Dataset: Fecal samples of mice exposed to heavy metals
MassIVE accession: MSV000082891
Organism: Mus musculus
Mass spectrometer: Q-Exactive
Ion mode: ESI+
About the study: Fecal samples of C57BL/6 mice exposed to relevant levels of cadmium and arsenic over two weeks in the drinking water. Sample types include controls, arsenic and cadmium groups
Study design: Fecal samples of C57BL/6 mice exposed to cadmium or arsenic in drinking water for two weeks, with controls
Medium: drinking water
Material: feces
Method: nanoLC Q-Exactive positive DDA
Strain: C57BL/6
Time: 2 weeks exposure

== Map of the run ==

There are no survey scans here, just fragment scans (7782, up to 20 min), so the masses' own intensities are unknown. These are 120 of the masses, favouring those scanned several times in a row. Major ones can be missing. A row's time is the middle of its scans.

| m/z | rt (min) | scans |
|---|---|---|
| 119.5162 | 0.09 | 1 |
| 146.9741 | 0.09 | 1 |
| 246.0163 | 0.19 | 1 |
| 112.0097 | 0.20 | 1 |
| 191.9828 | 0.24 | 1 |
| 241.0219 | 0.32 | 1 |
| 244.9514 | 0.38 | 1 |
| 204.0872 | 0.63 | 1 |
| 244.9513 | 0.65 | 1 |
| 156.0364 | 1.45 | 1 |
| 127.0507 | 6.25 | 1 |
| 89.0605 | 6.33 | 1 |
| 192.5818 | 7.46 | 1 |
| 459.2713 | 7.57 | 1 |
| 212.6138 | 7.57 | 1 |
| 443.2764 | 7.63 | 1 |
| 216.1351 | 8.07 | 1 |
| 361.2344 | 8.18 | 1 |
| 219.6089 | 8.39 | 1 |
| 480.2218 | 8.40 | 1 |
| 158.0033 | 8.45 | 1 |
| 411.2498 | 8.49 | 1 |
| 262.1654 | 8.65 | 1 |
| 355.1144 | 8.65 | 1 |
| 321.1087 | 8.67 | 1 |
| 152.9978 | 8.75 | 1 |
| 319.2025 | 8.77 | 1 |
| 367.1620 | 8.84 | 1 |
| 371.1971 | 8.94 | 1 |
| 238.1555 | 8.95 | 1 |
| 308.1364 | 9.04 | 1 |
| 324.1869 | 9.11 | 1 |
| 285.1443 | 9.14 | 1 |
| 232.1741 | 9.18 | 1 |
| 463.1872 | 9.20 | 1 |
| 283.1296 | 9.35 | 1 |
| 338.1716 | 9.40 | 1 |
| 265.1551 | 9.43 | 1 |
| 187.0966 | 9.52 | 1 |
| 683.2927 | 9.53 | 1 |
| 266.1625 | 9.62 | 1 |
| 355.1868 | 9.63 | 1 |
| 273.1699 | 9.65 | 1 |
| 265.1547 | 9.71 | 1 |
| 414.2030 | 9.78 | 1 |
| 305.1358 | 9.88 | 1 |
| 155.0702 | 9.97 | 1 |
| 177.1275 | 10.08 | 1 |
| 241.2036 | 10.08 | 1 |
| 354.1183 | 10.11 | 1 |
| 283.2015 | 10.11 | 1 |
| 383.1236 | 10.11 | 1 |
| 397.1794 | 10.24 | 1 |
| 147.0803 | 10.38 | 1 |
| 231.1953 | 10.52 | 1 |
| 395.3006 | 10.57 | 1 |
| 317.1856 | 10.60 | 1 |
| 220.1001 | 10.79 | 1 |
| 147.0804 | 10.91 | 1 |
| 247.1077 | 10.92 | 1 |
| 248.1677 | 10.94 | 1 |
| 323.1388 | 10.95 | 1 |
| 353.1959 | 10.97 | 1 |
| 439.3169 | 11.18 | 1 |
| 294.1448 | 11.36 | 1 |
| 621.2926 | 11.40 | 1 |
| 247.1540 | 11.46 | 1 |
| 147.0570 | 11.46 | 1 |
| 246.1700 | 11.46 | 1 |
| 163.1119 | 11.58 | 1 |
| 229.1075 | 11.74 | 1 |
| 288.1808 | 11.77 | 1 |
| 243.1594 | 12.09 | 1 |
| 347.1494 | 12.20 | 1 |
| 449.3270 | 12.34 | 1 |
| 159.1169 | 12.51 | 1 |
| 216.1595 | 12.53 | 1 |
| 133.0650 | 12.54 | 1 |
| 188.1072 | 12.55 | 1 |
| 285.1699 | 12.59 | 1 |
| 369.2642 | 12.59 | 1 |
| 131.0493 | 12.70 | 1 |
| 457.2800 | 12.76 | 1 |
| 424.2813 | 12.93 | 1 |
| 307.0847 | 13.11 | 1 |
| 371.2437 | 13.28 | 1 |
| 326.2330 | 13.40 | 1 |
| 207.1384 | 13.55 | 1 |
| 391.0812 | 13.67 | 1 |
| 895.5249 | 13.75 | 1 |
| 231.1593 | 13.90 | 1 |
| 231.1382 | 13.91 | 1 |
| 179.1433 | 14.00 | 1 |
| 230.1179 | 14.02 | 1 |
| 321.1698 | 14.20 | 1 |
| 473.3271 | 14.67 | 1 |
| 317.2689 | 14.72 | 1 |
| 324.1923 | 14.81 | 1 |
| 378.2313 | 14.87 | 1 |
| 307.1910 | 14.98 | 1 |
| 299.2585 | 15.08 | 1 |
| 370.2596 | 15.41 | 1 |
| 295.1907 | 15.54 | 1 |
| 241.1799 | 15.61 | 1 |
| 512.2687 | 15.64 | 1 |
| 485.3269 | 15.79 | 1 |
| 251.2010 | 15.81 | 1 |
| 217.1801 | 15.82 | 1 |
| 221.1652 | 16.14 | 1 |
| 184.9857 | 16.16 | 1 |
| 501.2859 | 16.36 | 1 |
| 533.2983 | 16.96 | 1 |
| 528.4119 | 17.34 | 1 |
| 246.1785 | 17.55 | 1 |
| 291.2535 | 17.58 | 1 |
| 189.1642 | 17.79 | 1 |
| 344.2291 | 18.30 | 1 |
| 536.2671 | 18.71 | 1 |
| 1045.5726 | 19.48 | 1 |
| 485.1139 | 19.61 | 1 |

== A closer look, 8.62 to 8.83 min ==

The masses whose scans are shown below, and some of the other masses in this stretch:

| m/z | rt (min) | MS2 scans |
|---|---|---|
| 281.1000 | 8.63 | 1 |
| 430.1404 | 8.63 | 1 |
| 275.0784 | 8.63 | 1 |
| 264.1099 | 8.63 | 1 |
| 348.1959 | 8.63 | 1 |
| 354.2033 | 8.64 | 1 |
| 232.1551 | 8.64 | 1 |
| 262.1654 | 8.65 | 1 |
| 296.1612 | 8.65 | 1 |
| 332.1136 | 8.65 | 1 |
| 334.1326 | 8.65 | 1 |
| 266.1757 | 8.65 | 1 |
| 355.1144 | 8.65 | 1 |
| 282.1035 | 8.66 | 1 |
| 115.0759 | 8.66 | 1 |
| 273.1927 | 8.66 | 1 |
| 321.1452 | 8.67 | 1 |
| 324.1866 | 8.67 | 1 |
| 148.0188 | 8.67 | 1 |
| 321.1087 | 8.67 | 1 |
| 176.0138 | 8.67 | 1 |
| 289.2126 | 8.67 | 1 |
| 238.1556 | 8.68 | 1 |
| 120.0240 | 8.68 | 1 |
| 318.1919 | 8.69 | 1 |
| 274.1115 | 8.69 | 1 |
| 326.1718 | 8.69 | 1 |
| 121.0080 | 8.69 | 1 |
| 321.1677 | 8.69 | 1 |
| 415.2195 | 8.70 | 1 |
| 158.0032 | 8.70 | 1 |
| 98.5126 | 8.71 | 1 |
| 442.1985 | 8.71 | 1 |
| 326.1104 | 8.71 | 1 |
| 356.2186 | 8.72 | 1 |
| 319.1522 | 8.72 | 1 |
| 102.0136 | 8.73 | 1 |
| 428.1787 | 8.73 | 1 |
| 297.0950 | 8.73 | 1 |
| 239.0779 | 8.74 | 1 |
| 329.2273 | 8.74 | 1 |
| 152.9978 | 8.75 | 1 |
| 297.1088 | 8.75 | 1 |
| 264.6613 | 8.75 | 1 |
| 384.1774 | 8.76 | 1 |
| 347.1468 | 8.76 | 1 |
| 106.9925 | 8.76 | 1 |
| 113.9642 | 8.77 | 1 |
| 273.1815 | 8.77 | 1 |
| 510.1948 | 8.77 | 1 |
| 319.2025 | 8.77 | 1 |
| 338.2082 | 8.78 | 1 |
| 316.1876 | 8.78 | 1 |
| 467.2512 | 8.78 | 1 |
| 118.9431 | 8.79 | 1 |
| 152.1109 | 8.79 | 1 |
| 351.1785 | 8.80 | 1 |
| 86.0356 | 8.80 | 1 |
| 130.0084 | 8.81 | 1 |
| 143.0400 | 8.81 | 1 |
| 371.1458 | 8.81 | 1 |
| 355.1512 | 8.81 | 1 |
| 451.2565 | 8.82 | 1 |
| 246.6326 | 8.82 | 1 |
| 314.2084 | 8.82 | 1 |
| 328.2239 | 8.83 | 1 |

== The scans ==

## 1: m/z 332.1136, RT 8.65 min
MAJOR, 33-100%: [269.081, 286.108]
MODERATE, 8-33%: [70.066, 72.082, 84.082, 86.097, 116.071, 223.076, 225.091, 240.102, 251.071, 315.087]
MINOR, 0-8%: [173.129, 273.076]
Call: The ion is C17H18NO6+. Confidence 0.99. Likely class: Carboxylic acids and derivatives.
Assigned peaks: 315.087 = C17H15O6+ | 286.108 = C16H16NO4+ | 273.076 = C15H13O5+ | 269.081 = C16H13O4+ | 251.071 = C16H11O3+ | 240.102 = C15H14NO2+ | 225.091 = C15H13O2+ | 223.076 = C15H11O2+ | 116.071 = C5H10NO2+ | 86.097 = C5H12N+ | 84.082 = C5H10N+ | 72.082 = C4H10N+ | 70.066 = C4H8N+

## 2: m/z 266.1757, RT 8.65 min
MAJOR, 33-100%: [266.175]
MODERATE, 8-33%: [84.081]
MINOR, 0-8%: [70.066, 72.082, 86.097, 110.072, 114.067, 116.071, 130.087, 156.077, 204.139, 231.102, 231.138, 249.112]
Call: The ion is C15H24NO3+. Confidence 0.92.
Assigned peaks: 266.175 = C15H24NO3+ precursor | 231.138 = C15H19O2+ | 204.139 = C13H18NO+ | 130.087 = C6H12NO2+ | 116.071 = C5H10NO2+ | 86.097 = C5H12N+ | 84.081 = C5H10N+ | 72.082 = C4H10N+ | 70.066 = C4H8N+

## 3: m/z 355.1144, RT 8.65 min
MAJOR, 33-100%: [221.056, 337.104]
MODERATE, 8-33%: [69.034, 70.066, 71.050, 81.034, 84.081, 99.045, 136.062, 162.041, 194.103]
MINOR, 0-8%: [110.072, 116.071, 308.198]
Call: Ion C15H19N2O8+, likely [M+H]+ of C15H18N2O8; structure open. Confidence 0.93.
Assigned peaks: 337.104 = C15H17N2O7+ | 221.056 = C10H9N2O4+ | 162.041 = C5H8NO5+ | 116.071 = C5H10NO2+ | 99.045 = C5H7O2+ | 84.081 = C5H10N+ | 81.034 = C5H5O+ | 71.050 = C4H7O+ | 70.066 = C4H8N+ | 69.034 = C4H5O+

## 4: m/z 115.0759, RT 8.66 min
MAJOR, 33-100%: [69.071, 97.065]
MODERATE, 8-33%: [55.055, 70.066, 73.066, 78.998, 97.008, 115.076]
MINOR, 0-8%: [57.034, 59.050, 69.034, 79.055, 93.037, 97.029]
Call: Ion C6H11O2+, likely [M+H]+ of C6H10O2; structure open. Confidence 0.98. Likely class: Lactones.
Assigned peaks: 115.076 = C6H11O2+ precursor | 97.065 = C6H9O+ | 79.055 = C6H7+ | 73.066 = C4H9O+ | 69.071 = C5H9+ | 69.034 = C4H5O+ | 59.050 = C3H7O+ | 55.055 = C4H7+

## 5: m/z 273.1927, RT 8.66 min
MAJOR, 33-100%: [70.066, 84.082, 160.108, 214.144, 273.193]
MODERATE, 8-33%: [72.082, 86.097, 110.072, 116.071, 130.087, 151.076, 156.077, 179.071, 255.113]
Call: Ion C12H25N4O3+, likely [M+H]+ of C12H24N4O3; structure open. Confidence 0.93. Likely class: Carboxylic acids and derivatives.
Assigned peaks: 273.193 = C12H25N4O3+ precursor | 214.144 = C11H20NO3+ | 160.108 = C6H14N3O2+ | 156.077 = C6H10N3O2+ | 151.076 = C9H11O2+ | 130.087 = C6H12NO2+ | 116.071 = C5H10NO2+ | 110.072 = C5H8N3+ | 86.097 = C5H12N+ | 84.082 = C5H10N+ | 72.082 = C4H10N+ | 70.066 = C4H8N+

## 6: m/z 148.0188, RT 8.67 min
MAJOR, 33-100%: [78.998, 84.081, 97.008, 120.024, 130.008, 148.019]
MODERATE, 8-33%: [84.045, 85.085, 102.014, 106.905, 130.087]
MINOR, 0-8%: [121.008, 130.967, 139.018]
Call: Losses from the precursor: H2O to 130.008, CO to 120.024. No confident formula. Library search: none.

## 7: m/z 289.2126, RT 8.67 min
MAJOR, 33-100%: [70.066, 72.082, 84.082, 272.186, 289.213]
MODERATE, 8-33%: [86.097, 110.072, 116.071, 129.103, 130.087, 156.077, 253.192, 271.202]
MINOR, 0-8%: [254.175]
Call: The ion is C14H29N2O4+. Confidence 1.00.
Assigned peaks: 289.213 = C14H29N2O4+ precursor | 272.186 = C14H26NO4+ | 271.202 = C14H27N2O3+ | 254.175 = C14H24NO3+ | 253.192 = C14H25N2O2+ | 130.087 = C6H12NO2+ | 129.103 = C6H13N2O+ | 116.071 = C5H10NO2+ | 86.097 = C5H12N+ | 84.082 = C5H10N+ | 72.082 = C4H10N+ | 70.066 = C4H8N+

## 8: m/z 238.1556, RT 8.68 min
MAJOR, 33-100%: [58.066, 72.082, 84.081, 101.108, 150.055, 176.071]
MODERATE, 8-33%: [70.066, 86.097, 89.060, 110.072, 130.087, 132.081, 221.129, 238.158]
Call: The ion is C12H20N3O2+. Confidence 0.95.
Assigned peaks: 238.158 = C12H20N3O2+ precursor | 221.129 = C12H17N2O2+ | 150.055 = C8H8NO2+ | 132.081 = C9H10N+ | 130.087 = C6H12NO2+ | 110.072 = C5H8N3+ | 101.108 = C5H13N2+ | 86.097 = C5H12N+ | 84.081 = C5H10N+ | 72.082 = C4H10N+ | 70.066 = C4H8N+ | 58.066 = C3H8N+

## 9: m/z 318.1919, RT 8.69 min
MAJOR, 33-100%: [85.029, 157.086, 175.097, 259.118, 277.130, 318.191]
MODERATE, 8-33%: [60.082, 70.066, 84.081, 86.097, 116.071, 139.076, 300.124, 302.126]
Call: Level 3: CAR 8:1;O2 | C15H27NO6 | [M+H]+.
Assigned peaks: 318.191 = C15H28NO6+ precursor | 259.118 = C12H19O6+ | 175.097 = C8H15O4+ | 157.086 = C8H13O3+ | 139.076 = C8H11O2+ | 116.071 = C5H10NO2+ | 86.097 = C5H12N+ | 85.029 = C4H5O2+ | 84.081 = C5H10N+ | 70.066 = C4H8N+ | 60.082 = C3H10N+

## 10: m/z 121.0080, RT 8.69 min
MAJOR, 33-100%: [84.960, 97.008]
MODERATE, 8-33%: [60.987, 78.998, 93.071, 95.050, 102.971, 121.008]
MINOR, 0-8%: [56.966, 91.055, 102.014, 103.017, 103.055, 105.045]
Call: Probably not a sample metabolite as such: calcium adduct ion, CaC4H5N2+. Confidence 0.91.

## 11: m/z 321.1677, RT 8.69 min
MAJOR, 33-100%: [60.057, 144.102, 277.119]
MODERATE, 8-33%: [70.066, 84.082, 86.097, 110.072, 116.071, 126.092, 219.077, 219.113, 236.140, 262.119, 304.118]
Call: Fragments with one fitting formula: 126.092 C7H12NO+, 116.071 C5H10NO2+, 110.072 C5H8N3+, 86.097 C5H12N+, 84.082 C5H10N+, 70.066 C4H8N+. Often a marker: 84.082 (lysine or pipecolate immonium), 70.066 (proline immonium); isomers are possible. Formula candidates: C14H21N6O3+ 0.23. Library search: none.

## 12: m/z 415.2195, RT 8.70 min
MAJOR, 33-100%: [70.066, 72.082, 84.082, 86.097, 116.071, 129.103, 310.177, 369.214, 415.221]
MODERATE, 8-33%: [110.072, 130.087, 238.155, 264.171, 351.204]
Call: Ion C18H31N4O7+, likely [M+H]+ of C18H30N4O7; structure open. Confidence 0.78.
Assigned peaks: 415.221 = C18H31N4O7+ precursor | 369.214 = C17H29N4O5+ | 351.204 = C17H27N4O4+ | 310.177 = C15H24N3O4+ | 264.171 = C14H22N3O2+ | 238.155 = C12H20N3O2+ | 130.087 = C6H12NO2+ | 129.103 = C6H13N2O+ | 116.071 = C5H10NO2+ | 110.072 = C5H8N3+ | 86.097 = C5H12N+ | 84.082 = C5H10N+ | 72.082 = C4H10N+ | 70.066 = C4H8N+

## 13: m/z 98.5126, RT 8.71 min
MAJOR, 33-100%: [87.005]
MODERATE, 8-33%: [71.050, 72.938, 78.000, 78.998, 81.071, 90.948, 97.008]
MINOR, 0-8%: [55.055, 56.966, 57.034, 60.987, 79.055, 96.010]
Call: No confident formula. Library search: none.

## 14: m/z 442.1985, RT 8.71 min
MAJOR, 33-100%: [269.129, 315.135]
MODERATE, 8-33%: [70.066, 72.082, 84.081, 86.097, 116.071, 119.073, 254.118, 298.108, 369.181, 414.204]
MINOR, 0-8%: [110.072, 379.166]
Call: Ion C23H28N3O6+, likely [M+H]+ of C23H27N3O6; structure open. Confidence 0.98. Likely class: Carboxylic acids and derivatives.
Chance of each structure for C23H27N3O6 [M+H]+: CC(C)C1NC(=O)C(N)Cc2ccc(O)c(c2)Oc2ccc(cc2)CC(C(=O)O)NC1=O (in silico): 0.17 | CCCC1NC(=O)C(N)Cc2ccc(O)c(c2)Oc2ccc(cc2)CC(C(=O)O)NC1=O (in silico): 0.03 | none of these: 0.80
Assigned peaks: 414.204 = C22H28N3O5+ | 379.166 = C22H23N2O4+ | 369.181 = C21H25N2O4+ | 315.135 = C17H19N2O4+ | 298.108 = C17H16NO4+ | 269.129 = C16H17N2O2+ | 254.118 = C16H16NO2+ | 119.073 = C8H9N+• | 116.071 = C5H10NO2+ | 110.072 = C5H8N3+ | 86.097 = C5H12N+ | 84.081 = C5H10N+ | 72.082 = C4H10N+ | 70.066 = C4H8N+

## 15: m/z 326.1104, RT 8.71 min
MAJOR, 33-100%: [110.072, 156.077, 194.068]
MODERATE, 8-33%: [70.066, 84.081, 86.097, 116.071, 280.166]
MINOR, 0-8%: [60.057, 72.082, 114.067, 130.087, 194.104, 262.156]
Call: Losses from the precursor: C5H8O4 to 194.068. Fragments with one fitting formula: 156.077 C6H10N3O2+, 130.087 C6H12NO2+, 116.071 C5H10NO2+, 110.072 C5H8N3+, 86.097 C5H12N+, 84.081 C5H10N+, 72.082 C4H10N+, 70.066 C4H8N+. Often a marker: 110.072 (histidine immonium), 84.081 (lysine or pipecolate immonium), 70.066 (proline immonium); isomers are possible. Formula candidates: C12H16N5O6+ 0.34. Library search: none.

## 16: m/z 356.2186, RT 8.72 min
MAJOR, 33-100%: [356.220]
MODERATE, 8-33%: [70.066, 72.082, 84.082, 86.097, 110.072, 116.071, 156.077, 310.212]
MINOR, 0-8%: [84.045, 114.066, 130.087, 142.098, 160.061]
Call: The ion is C17H30N3O5+. Another ion of the same compound would help confirm this. Confidence 0.93.
Assigned peaks: 356.220 = C17H30N3O5+ precursor | 310.212 = C16H28N3O3+ | 160.061 = C6H10NO4+ | 156.077 = C6H10N3O2+ | 142.098 = C6H12N3O+ | 130.087 = C6H12NO2+ | 116.071 = C5H10NO2+ | 114.066 = C4H8N3O+ | 110.072 = C5H8N3+ | 86.097 = C5H12N+ | 84.082 = C5H10N+ | 84.045 = C4H6NO+ | 72.082 = C4H10N+ | 70.066 = C4H8N+

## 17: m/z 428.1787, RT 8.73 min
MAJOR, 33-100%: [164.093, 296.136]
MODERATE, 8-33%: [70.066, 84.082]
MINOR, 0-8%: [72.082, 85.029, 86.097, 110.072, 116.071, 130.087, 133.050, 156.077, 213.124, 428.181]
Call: Losses from the precursor: C5H8O4 to 296.136. Fragments with one fitting formula: 156.077 C6H10N3O2+, 116.071 C5H10NO2+, 110.072 C5H8N3+, 86.097 C5H12N+, 84.082 C5H10N+, 72.082 C4H10N+, 70.066 C4H8N+. Formula candidates: C17H26N5O8+ 0.12. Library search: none.

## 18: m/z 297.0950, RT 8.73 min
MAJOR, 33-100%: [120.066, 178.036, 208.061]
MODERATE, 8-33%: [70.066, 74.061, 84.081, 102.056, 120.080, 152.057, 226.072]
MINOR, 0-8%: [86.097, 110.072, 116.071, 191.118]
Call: Fragments with one fitting formula: 120.066 C4H10NO3+, 116.071 C5H10NO2+, 110.072 C5H8N3+, 102.056 C4H8NO2+, 86.097 C5H12N+, 84.081 C5H10N+, 74.061 C3H8NO+, 70.066 C4H8N+. Often a marker: 84.081 (lysine or pipecolate immonium); isomers are possible. Formula candidates: C10H13N6O5+ 0.18. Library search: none.

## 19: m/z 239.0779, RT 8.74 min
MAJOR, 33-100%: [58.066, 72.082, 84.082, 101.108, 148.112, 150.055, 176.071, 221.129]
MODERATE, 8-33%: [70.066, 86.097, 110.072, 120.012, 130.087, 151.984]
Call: Fragments with one fitting formula: 130.087 C6H12NO2+, 110.072 C5H8N3+, 101.108 C5H13N2+, 86.097 C5H12N+, 84.082 C5H10N+, 70.066 C4H8N+, 58.066 C3H8N+. Often a marker: 110.072 (histidine immonium), 86.097 (leucine or isoleucine immonium), 84.082 (lysine or pipecolate immonium); isomers are possible. No confident formula. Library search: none.

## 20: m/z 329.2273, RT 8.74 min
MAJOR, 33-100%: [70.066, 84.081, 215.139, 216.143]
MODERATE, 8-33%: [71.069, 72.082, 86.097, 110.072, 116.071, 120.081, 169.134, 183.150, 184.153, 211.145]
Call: Fragments with one fitting formula: 120.081 C8H10N+, 116.071 C5H10NO2+, 110.072 C5H8N3+, 86.097 C5H12N+, 84.081 C5H10N+, 72.082 C4H10N+, 70.066 C4H8N+. Often a marker: 120.081 (phenylalanine immonium), 110.072 (histidine immonium), 86.097 (leucine or isoleucine immonium); isomers are possible. No confident formula. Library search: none.

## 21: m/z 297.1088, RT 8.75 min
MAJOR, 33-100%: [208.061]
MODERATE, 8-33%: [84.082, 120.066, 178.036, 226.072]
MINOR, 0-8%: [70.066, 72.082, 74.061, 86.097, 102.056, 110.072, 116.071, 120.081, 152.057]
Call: Ion C13H17N2O6+, likely [M+H]+ of C13H16N2O6; structure open. Confidence 0.86.
Assigned peaks: 226.072 = C10H12NO5+ | 208.061 = C10H10NO4+ | 120.081 = C8H10N+ | 120.066 = C4H10NO3+ | 102.056 = C4H8NO2+ | 84.082 = C5H10N+ | 74.061 = C3H8NO+ | 70.066 = C4H8N+

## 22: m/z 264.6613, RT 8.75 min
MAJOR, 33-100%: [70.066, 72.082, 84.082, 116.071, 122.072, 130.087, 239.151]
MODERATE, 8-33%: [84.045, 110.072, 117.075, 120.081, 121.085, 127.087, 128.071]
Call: No confident formula. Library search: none.

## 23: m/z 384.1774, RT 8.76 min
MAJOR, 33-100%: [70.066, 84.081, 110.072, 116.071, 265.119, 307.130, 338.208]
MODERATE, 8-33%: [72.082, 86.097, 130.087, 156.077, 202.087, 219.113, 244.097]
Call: Ion formula probably C17H26N3O7+. Confidence 0.79.
Assigned peaks: 307.130 = C15H19N2O5+ | 265.119 = C13H17N2O4+ | 244.097 = C14H14NO3+ | 219.113 = C12H15N2O2+ | 202.087 = C12H12NO2+ | 156.077 = C6H10N3O2+ | 130.087 = C6H12NO2+ | 116.071 = C5H10NO2+ | 110.072 = C5H8N3+ | 86.097 = C5H12N+ | 84.081 = C5H10N+ | 72.082 = C4H10N+ | 70.066 = C4H8N+

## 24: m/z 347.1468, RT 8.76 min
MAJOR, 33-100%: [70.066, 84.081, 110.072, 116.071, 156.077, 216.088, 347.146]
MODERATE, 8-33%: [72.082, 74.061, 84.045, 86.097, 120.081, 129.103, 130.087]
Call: Fragments with one fitting formula: 156.077 C6H10N3O2+, 130.087 C6H12NO2+, 129.103 C6H13N2O+, 120.081 C8H10N+, 116.071 C5H10NO2+, 110.072 C5H8N3+, 86.097 C5H12N+, 84.081 C5H10N+, 84.045 C4H6NO+, 74.061 C3H8NO+, 72.082 C4H10N+, 70.066 C4H8N+. Often a marker: 110.072 (histidine immonium), 86.097 (leucine or isoleucine immonium), 84.081 (lysine or pipecolate immonium); isomers are possible. Formula candidates: C15H19N6O4+ 0.24. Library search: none.

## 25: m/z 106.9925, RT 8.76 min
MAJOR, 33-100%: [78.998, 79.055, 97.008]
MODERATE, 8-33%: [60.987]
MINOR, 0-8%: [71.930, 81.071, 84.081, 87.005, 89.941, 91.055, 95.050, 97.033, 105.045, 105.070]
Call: Probably not a sample metabolite as such: aluminium adduct ion, AlCH4O4+. Confidence 0.80.

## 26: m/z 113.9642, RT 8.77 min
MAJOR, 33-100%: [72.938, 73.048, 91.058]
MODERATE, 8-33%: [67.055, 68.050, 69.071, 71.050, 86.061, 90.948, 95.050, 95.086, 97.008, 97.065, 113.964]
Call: No confident formula. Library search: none.

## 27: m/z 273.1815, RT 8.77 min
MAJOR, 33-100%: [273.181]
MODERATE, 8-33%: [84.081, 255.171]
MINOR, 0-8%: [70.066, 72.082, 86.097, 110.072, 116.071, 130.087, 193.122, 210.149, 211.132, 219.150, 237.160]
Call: Ion formula probably C13H25N2O4+. Confidence 0.59.
Assigned peaks: 273.181 = C13H25N2O4+ precursor | 255.171 = C13H23N2O3+ | 237.160 = C13H21N2O2+ | 219.150 = C13H19N2O+ | 210.149 = C12H20NO2+ | 193.122 = C12H17O2+ | 130.087 = C6H12NO2+ | 116.071 = C5H10NO2+ | 86.097 = C5H12N+ | 84.081 = C5H10N+ | 72.082 = C4H10N+ | 70.066 = C4H8N+

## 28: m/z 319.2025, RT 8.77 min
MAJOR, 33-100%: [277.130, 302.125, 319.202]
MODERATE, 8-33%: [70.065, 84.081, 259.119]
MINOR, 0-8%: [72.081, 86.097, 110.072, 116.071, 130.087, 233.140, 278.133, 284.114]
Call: Ion formula probably C18H27N2O3+. A better scan would help confirm this. Much of the strong signal is not assigned to this ion.

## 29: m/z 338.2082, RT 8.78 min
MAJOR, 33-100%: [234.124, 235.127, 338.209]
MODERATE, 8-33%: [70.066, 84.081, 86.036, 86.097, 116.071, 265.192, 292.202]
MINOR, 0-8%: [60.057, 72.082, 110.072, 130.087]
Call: Ion C17H28N3O4+, likely [M+H]+ of C17H27N3O4; structure open. Confidence 0.76.
Assigned peaks: 338.209 = C17H28N3O4+ precursor | 292.202 = C16H26N3O2+ | 265.192 = C15H25N2O2+ | 234.124 = C12H16N3O2+ | 130.087 = C6H12NO2+ | 116.071 = C5H10NO2+ | 110.072 = C5H8N3+ | 86.097 = C5H12N+ | 84.081 = C5H10N+ | 72.082 = C4H10N+ | 70.066 = C4H8N+

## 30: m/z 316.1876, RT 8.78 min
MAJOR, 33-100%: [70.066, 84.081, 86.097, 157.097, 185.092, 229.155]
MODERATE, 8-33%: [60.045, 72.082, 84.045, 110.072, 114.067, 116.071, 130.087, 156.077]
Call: Ion C14H26N3O5+, likely [M+H]+ of C14H25N3O5; structure open. Confidence 0.95.
Chance of each structure for C14H25N3O5 [M+H]+: Ser-Pro-Ile, CCC(C)C(NC(=O)C1CCCN1C(=O)C(N)CO)C(=O)O: 0.55 | Ser-Pro-Leu, CC(C)CC(NC(=O)C1CCCN1C(=O)C(N)CO)C(=O)O: 0.10 | none of these: 0.35
Assigned peaks: 229.155 = C11H21N2O3+ | 185.092 = C8H13N2O3+ | 157.097 = C7H13N2O2+ | 156.077 = C6H10N3O2+ | 130.087 = C6H12NO2+ | 116.071 = C5H10NO2+ | 114.067 = C4H8N3O+ | 110.072 = C5H8N3+ | 86.097 = C5H12N+ | 84.081 = C5H10N+ | 84.045 = C4H6NO+ | 72.082 = C4H10N+ | 70.066 = C4H8N+ | 60.045 = C2H6NO+

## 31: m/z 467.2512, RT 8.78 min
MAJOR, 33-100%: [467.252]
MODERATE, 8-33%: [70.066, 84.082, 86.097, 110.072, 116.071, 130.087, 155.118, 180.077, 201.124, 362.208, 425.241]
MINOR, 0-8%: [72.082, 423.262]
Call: Losses from the precursor: C2H2O to 425.241, CO2 to 423.262. Fragments with one fitting formula: 130.087 C6H12NO2+, 116.071 C5H10NO2+, 110.072 C5H8N3+, 86.097 C5H12N+, 84.082 C5H10N+, 72.082 C4H10N+, 70.066 C4H8N+. Often a marker: 110.072 (histidine immonium), 86.097 (leucine or isoleucine immonium), 84.082 (lysine or pipecolate immonium); isomers are possible. Formula candidates: C22H35N4O7+ 0.28. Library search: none.

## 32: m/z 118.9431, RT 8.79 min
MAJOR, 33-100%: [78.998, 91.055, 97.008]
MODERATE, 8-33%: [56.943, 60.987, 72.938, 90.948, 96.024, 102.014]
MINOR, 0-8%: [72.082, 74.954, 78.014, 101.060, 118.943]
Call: Probably not a sample metabolite as such: iron adduct ion, FeCH3O3+. A better scan would help confirm this. Confidence 0.95.

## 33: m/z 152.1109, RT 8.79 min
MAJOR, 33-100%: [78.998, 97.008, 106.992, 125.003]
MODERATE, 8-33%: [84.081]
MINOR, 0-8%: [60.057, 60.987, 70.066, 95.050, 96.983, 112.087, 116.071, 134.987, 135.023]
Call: No confident formula. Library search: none.

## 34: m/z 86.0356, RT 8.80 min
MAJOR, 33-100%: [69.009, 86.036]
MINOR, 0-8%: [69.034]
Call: Ion formula probably C2H4N3O+. Confidence 0.67.
Assigned peaks: 86.036 = C2H4N3O+ precursor | 69.009 = C2HN2O+

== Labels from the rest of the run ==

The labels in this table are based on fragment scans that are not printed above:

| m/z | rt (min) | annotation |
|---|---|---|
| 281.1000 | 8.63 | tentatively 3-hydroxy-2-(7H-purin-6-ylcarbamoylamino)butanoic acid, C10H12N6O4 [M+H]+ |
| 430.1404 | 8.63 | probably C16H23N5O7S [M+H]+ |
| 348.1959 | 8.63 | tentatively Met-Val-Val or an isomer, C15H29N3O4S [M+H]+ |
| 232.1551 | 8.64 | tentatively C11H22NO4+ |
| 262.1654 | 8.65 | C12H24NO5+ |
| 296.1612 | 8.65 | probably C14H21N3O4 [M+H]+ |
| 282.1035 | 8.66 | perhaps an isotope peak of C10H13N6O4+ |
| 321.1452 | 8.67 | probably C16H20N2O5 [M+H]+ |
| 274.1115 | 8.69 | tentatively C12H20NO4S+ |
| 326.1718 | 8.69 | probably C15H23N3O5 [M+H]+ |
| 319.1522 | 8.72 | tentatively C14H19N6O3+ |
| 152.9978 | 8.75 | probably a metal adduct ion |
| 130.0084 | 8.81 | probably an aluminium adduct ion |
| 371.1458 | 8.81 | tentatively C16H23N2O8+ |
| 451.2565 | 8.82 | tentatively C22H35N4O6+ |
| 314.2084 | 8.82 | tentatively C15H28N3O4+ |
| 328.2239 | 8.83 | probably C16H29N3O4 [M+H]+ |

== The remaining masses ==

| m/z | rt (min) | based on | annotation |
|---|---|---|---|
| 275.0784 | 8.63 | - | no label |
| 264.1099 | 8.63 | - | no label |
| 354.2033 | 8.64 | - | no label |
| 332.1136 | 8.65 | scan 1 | C17H18NO6+ |
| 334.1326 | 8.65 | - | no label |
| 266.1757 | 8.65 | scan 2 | C15H24NO3+ |
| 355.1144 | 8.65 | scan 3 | probably C15H18N2O8 [M+H]+ |
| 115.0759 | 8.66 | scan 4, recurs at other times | probably C6H10O2 [M+H]+ (perhaps background, or a peak's tail) |
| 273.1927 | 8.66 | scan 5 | probably C12H24N4O3 [M+H]+ |
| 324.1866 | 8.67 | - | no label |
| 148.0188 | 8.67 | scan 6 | no label |
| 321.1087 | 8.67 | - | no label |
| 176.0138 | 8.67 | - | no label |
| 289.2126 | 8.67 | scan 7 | C14H29N2O4+ |
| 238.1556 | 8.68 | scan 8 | C12H20N3O2+ |
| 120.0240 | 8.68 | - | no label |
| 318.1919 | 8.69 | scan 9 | CAR 8:1;O2, C15H27NO6 [M+H]+ |
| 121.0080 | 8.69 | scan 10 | probably a calcium adduct ion |
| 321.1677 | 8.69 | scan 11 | no label |
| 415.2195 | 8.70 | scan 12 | probably C18H30N4O7 [M+H]+ |
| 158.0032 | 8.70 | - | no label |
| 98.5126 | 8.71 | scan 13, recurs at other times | no label (perhaps background, or a peak's tail) |
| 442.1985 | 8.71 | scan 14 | probably C23H27N3O6 [M+H]+ |
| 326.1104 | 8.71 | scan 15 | no label |
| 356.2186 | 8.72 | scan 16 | probably C17H30N3O5+ |
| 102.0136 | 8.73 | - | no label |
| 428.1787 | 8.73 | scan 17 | no label |
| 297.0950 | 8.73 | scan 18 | no label |
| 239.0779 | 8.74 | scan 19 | no label |
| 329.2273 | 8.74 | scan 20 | no label |
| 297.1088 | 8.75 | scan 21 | probably C13H16N2O6 [M+H]+ |
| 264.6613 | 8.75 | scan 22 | no label |
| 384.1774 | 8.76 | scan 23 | tentatively C17H26N3O7+ |
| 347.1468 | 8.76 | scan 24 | no label |
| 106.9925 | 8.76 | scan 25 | probably an aluminium adduct ion |
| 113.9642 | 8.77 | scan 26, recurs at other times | no label (perhaps background, or a peak's tail) |
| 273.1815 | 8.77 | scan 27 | tentatively C13H25N2O4+ |
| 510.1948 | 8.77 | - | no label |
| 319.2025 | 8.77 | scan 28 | tentatively C18H27N2O3+ (the spectrum may be mixed) |
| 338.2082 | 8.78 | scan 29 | probably C17H27N3O4 [M+H]+ |
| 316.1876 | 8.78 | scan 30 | probably C14H25N3O5 [M+H]+ |
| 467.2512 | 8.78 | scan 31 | no label |
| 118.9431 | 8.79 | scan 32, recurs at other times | probably an iron adduct ion (perhaps background, or a peak's tail) |
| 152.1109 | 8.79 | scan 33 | no label |
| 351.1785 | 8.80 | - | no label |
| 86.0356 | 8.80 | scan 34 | tentatively C2H4N3O+ |
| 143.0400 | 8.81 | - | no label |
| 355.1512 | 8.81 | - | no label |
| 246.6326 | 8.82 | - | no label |